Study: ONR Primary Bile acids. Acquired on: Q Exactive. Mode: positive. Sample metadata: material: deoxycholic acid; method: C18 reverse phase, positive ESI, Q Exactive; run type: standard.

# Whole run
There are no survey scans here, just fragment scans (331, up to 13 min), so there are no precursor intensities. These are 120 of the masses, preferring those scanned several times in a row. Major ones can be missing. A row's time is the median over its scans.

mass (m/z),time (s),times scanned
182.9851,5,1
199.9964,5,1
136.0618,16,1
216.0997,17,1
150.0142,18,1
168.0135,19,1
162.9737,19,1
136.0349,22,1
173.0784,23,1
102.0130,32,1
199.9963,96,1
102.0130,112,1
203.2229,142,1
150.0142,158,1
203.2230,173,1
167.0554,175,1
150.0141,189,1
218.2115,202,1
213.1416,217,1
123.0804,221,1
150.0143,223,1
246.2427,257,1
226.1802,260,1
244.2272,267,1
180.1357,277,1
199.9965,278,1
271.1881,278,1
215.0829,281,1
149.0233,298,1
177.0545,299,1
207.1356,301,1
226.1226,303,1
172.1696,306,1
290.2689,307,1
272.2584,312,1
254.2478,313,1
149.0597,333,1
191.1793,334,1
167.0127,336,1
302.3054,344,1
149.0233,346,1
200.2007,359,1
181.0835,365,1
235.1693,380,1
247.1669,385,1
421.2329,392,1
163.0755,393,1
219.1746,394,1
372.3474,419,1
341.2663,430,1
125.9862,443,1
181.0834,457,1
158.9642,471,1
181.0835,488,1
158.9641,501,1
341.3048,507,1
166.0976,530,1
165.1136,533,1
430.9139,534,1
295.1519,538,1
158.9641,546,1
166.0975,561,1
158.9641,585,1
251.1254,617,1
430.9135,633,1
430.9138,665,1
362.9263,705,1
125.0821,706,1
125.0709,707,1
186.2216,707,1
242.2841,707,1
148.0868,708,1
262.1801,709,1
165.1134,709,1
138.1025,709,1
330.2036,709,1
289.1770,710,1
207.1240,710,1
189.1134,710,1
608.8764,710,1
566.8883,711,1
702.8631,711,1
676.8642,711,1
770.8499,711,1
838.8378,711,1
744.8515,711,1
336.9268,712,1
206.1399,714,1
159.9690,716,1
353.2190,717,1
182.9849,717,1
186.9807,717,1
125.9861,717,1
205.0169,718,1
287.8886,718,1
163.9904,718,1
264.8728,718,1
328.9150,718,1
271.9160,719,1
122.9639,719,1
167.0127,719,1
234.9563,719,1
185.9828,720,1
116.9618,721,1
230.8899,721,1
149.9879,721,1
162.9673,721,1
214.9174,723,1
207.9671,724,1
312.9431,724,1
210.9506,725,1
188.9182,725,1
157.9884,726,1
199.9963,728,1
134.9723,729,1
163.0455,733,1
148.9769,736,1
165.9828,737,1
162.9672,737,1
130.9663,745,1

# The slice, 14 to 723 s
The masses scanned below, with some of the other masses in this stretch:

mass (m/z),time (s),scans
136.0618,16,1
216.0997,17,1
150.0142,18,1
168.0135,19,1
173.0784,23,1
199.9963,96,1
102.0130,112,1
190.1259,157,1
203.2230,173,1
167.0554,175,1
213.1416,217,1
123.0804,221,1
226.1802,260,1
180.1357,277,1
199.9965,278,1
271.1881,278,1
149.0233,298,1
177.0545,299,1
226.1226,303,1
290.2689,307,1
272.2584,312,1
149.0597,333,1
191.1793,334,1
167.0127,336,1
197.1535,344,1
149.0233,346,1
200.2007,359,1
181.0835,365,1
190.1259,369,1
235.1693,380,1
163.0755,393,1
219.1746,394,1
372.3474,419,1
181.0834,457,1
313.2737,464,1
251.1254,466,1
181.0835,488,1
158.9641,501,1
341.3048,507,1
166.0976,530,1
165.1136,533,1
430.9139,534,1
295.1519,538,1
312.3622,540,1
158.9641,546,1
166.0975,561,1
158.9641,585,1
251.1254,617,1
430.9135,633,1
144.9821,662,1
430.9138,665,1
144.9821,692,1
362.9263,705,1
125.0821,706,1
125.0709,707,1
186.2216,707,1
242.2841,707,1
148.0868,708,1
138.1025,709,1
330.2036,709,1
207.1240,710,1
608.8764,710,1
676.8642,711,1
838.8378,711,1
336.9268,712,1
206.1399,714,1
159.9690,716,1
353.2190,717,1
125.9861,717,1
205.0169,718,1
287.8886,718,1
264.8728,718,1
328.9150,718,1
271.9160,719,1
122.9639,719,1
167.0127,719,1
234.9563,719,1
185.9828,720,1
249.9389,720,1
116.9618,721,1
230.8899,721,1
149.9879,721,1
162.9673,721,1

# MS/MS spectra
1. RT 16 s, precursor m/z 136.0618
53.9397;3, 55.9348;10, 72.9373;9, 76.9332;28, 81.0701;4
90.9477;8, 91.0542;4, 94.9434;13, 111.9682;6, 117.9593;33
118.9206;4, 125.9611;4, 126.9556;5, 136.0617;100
Best ion formula, uncertain: C5H6N5+. This spectrum alone may not be enough to confirm it.

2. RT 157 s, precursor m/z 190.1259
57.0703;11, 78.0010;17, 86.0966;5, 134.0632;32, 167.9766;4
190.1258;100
Ion C9H20NOS+, likely [M+H]+ of C9H19NOS; structure open. Confidence 0.90.

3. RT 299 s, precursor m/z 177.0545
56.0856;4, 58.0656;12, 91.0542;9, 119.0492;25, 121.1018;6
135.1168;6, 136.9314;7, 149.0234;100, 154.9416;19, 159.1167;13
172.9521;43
Ion formula C10H9O3+; adduct and structure open. Confidence 0.99.
Possible structures for C10H10O4 [M+H-H2O]+ (probability):
  0.29 Monoethyl phthalate, CCOC(=O)c1ccccc1C(=O)O
  0.71 something else

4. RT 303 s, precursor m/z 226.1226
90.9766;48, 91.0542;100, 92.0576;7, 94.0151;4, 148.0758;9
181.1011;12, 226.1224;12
Ion formula C15H16NO+; adduct and structure open. Confidence 1.00.

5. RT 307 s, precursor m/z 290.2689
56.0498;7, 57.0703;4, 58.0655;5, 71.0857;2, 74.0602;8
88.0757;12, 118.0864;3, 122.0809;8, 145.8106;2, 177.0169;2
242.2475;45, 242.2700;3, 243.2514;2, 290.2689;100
Ion C16H36NO3+, likely [M+H]+ of C16H35NO3; structure open. Confidence 0.89. Likely class: Organonitrogen compounds.
Possible structures for C16H35NO3 [M+H]+ (probability):
  0.49 N,N-bis(2-hydroxyethyl)dodecan-1-amine oxide, CCCCCCCCCCCC[N+]([O-])(CCO)CCO
  0.51 something else

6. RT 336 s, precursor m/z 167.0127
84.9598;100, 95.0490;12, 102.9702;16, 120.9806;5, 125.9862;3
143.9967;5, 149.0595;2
Reads as inorganic or metal-containing ion. Confidence 0.80.

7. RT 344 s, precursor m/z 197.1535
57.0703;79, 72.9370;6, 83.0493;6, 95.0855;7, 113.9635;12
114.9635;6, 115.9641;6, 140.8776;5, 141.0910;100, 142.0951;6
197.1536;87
Ion C12H21O2+, likely [M+H]+ of C12H20O2; structure open. Confidence 0.96.
Possible structures for C12H20O2 [M+H]+ (probability):
  0.44 2-tert-butyl-5,5-dimethylcyclohexane-1,3-dione, CC1(C)CC(=O)C(C(C)(C)C)C(=O)C1
  0.06 5,5-dimethyl-3-(2-methylpropoxy)cyclohex-2-en-1-one, CC(C)COC1=CC(=O)CC(C)(C)C1
  0.50 something else

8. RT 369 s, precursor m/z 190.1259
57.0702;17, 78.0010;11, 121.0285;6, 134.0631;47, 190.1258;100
Ion C9H20NOS+, likely [M+H]+ of C9H19NOS; structure open. Confidence 0.96.

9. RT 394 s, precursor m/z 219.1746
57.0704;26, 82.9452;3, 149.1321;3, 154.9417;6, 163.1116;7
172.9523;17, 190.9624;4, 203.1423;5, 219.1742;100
Ion C15H23O+, likely [M+H]+ of C15H22O; structure open. Confidence 0.90.
Possible structures for C15H22O [M+H]+ (probability):
  0.40 3,5-Di-tert-butylbenzaldehyde, CC(C)(C)c1cc(C=O)cc(C(C)(C)C)c1
  0.60 something else

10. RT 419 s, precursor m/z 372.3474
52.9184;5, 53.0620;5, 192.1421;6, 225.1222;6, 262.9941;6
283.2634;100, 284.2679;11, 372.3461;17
Ion formula C22H46NO3+; adduct and structure open. Confidence 0.90.

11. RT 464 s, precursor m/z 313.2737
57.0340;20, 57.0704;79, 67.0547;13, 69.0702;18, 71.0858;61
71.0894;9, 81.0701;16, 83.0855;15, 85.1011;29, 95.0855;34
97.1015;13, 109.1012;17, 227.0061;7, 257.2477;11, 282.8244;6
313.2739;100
Ion formula C19H37O3+; adduct and structure open. Confidence 1.00. Likely class: Glycerolipids.

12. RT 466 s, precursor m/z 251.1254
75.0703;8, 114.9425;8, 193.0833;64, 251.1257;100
Ion formula C12H20NaO4+; adduct and structure open. Confidence 0.94.

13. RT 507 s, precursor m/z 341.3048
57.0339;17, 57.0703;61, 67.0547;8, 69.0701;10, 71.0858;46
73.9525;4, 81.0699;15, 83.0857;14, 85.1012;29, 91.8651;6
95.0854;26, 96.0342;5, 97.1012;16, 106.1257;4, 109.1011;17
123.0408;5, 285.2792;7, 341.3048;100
Ion formula C21H41O3+; adduct and structure open. Confidence 1.00. Likely class: Glycerolipids.

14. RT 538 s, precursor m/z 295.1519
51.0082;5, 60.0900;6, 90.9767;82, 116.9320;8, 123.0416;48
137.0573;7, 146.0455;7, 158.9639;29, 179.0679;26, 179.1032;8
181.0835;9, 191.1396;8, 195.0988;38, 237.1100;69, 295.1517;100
Best ion formula, uncertain: C14H24NaO5+. Confidence 0.58.

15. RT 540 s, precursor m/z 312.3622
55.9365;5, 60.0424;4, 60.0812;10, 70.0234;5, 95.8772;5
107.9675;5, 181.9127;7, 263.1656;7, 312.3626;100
Best ion formula, uncertain: C21H46N+.

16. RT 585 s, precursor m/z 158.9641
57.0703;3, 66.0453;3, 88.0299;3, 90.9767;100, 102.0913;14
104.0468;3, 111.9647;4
Reads as salt cluster ion. Confidence 0.80.

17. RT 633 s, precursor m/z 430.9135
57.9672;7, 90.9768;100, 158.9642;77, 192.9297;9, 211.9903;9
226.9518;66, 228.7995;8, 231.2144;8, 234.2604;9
Reads as salt cluster ion. Confidence 0.84.

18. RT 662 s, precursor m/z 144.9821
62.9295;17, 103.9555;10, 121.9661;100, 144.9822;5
Reads as inorganic or metal-containing ion. Confidence 0.80.

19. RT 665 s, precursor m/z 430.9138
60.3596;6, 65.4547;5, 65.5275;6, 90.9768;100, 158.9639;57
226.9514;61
Reads as salt cluster ion. Confidence 0.84.

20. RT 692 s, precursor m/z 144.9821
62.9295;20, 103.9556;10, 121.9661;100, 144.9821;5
Reads as inorganic or metal-containing ion. Confidence 0.80.

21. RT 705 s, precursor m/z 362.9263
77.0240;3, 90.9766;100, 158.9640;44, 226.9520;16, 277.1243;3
Reads as salt cluster ion. Confidence 0.94.

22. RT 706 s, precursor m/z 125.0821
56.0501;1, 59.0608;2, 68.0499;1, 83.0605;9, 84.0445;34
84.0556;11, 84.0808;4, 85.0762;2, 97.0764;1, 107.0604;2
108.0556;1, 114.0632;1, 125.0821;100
Ion formula C5H9N4+; adduct and structure open.

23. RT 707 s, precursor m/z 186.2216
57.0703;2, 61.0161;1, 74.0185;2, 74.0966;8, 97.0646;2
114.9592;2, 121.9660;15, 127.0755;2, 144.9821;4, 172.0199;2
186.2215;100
Best ion formula, uncertain: C12H28N+.

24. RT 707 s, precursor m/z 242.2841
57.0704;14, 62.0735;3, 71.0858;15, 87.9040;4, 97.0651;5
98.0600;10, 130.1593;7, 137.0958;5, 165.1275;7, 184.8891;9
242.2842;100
Ion formula C16H36N+; adduct and structure open.

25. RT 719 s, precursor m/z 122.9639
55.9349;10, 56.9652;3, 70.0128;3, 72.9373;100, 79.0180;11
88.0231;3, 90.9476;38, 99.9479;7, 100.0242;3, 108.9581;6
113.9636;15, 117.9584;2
Reads as inorganic or metal-containing ion. Confidence 0.80.

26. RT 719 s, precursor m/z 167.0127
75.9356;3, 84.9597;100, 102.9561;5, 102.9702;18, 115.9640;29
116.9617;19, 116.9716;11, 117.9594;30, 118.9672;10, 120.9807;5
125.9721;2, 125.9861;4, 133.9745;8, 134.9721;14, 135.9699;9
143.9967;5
Reads as inorganic or metal-containing ion. Confidence 0.80.

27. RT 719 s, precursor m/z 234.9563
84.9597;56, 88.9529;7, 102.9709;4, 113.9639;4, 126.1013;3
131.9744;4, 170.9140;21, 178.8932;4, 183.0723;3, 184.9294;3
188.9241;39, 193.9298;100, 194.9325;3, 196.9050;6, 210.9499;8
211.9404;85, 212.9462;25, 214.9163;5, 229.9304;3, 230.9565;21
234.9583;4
Reads as inorganic or metal-containing ion. Confidence 0.80.

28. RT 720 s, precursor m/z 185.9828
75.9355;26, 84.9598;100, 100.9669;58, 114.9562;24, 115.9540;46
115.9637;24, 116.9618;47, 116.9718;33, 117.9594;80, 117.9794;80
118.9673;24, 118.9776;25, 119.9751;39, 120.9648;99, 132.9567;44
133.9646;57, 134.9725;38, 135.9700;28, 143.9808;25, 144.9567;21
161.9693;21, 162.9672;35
Reads as inorganic or metal-containing ion. This scan alone may not settle the call. Confidence 0.78.

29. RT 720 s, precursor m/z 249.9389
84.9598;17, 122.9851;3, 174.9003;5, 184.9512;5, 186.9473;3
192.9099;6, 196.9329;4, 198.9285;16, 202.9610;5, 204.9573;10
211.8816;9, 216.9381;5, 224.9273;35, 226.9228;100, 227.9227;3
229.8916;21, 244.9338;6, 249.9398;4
Reads as inorganic or metal-containing ion. Confidence 0.80.

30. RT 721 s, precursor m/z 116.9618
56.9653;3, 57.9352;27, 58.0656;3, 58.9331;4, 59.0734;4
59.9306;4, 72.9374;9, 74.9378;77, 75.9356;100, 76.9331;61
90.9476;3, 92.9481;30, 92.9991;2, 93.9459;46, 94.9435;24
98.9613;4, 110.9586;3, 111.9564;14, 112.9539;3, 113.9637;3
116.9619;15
Reads as inorganic or metal-containing ion. Confidence 0.80.

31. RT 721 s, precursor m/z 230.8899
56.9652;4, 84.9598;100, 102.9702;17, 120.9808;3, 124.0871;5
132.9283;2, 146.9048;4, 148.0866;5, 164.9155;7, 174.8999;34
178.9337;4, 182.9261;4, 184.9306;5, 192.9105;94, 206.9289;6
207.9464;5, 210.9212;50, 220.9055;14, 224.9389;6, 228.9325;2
Reads as inorganic or metal-containing ion. Confidence 0.80.

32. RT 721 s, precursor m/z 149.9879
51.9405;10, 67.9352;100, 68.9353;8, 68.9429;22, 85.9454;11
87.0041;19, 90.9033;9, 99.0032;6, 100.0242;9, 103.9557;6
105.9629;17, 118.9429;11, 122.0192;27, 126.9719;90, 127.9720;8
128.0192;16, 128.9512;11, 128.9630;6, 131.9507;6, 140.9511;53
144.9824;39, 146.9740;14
Reads as inorganic or metal-containing ion. Confidence 0.80.

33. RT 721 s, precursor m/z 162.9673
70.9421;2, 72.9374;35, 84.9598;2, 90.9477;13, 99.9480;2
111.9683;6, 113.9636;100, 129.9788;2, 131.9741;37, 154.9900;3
Reads as inorganic or metal-containing ion. Confidence 0.80.

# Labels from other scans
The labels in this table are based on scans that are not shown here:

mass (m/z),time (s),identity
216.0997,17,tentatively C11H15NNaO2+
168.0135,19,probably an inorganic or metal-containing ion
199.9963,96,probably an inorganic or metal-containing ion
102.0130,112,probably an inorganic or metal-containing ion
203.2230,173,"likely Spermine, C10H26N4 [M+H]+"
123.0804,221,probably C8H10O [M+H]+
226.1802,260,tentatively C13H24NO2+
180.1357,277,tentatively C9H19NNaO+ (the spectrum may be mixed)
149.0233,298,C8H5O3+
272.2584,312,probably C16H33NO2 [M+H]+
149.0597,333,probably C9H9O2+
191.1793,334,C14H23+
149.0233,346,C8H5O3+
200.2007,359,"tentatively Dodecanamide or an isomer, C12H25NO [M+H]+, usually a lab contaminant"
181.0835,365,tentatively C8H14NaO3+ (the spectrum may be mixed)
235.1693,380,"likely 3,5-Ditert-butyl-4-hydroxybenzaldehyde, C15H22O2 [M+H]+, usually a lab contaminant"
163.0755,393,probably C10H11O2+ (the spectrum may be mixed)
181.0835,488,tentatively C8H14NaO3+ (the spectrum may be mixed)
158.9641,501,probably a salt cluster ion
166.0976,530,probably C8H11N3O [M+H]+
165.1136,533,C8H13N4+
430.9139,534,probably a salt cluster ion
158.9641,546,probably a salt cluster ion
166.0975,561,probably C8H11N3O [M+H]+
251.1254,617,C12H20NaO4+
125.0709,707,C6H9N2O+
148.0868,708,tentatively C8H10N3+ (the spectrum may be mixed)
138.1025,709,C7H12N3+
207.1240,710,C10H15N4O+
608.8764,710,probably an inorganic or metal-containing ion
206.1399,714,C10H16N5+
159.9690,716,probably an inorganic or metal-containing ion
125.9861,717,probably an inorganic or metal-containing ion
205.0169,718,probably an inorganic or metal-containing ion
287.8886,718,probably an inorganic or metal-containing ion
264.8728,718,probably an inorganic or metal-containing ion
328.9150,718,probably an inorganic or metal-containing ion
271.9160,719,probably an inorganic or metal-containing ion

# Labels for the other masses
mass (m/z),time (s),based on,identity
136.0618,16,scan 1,tentatively C5H6N5+
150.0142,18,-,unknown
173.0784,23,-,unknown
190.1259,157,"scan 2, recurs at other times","probably C9H19NOS [M+H]+ (perhaps background, or a peak's tail)"
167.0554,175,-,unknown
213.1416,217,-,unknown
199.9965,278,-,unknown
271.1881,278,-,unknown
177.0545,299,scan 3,C10H9O3+
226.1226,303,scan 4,C15H16NO+
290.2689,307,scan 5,probably C16H35NO3 [M+H]+
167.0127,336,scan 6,probably an inorganic or metal-containing ion
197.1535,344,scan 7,probably C12H20O2 [M+H]+
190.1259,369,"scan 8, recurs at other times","probably C9H19NOS [M+H]+ (perhaps background, or a peak's tail)"
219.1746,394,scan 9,probably C15H22O [M+H]+
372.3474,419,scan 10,C22H46NO3+
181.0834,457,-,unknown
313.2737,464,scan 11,C19H37O3+
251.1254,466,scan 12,C12H20NaO4+
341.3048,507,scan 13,C21H41O3+
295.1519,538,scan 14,tentatively C14H24NaO5+
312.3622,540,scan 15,tentatively C21H46N+
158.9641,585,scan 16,probably a salt cluster ion
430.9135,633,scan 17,probably a salt cluster ion
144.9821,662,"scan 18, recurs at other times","probably an inorganic or metal-containing ion (perhaps background, or a peak's tail)"
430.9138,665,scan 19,probably a salt cluster ion
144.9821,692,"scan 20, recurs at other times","probably an inorganic or metal-containing ion (perhaps background, or a peak's tail)"
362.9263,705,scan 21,probably a salt cluster ion
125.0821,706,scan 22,probably C5H9N4+
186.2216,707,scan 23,tentatively C12H28N+
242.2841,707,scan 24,probably C16H36N+
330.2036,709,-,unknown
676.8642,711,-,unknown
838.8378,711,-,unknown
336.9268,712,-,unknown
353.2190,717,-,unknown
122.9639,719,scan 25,probably an inorganic or metal-containing ion
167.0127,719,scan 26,probably an inorganic or metal-containing ion
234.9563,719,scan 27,probably an inorganic or metal-containing ion
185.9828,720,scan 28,probably an inorganic or metal-containing ion
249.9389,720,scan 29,probably an inorganic or metal-containing ion
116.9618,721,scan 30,probably an inorganic or metal-containing ion
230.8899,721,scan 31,probably an inorganic or metal-containing ion
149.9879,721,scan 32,probably an inorganic or metal-containing ion
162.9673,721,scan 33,probably an inorganic or metal-containing ion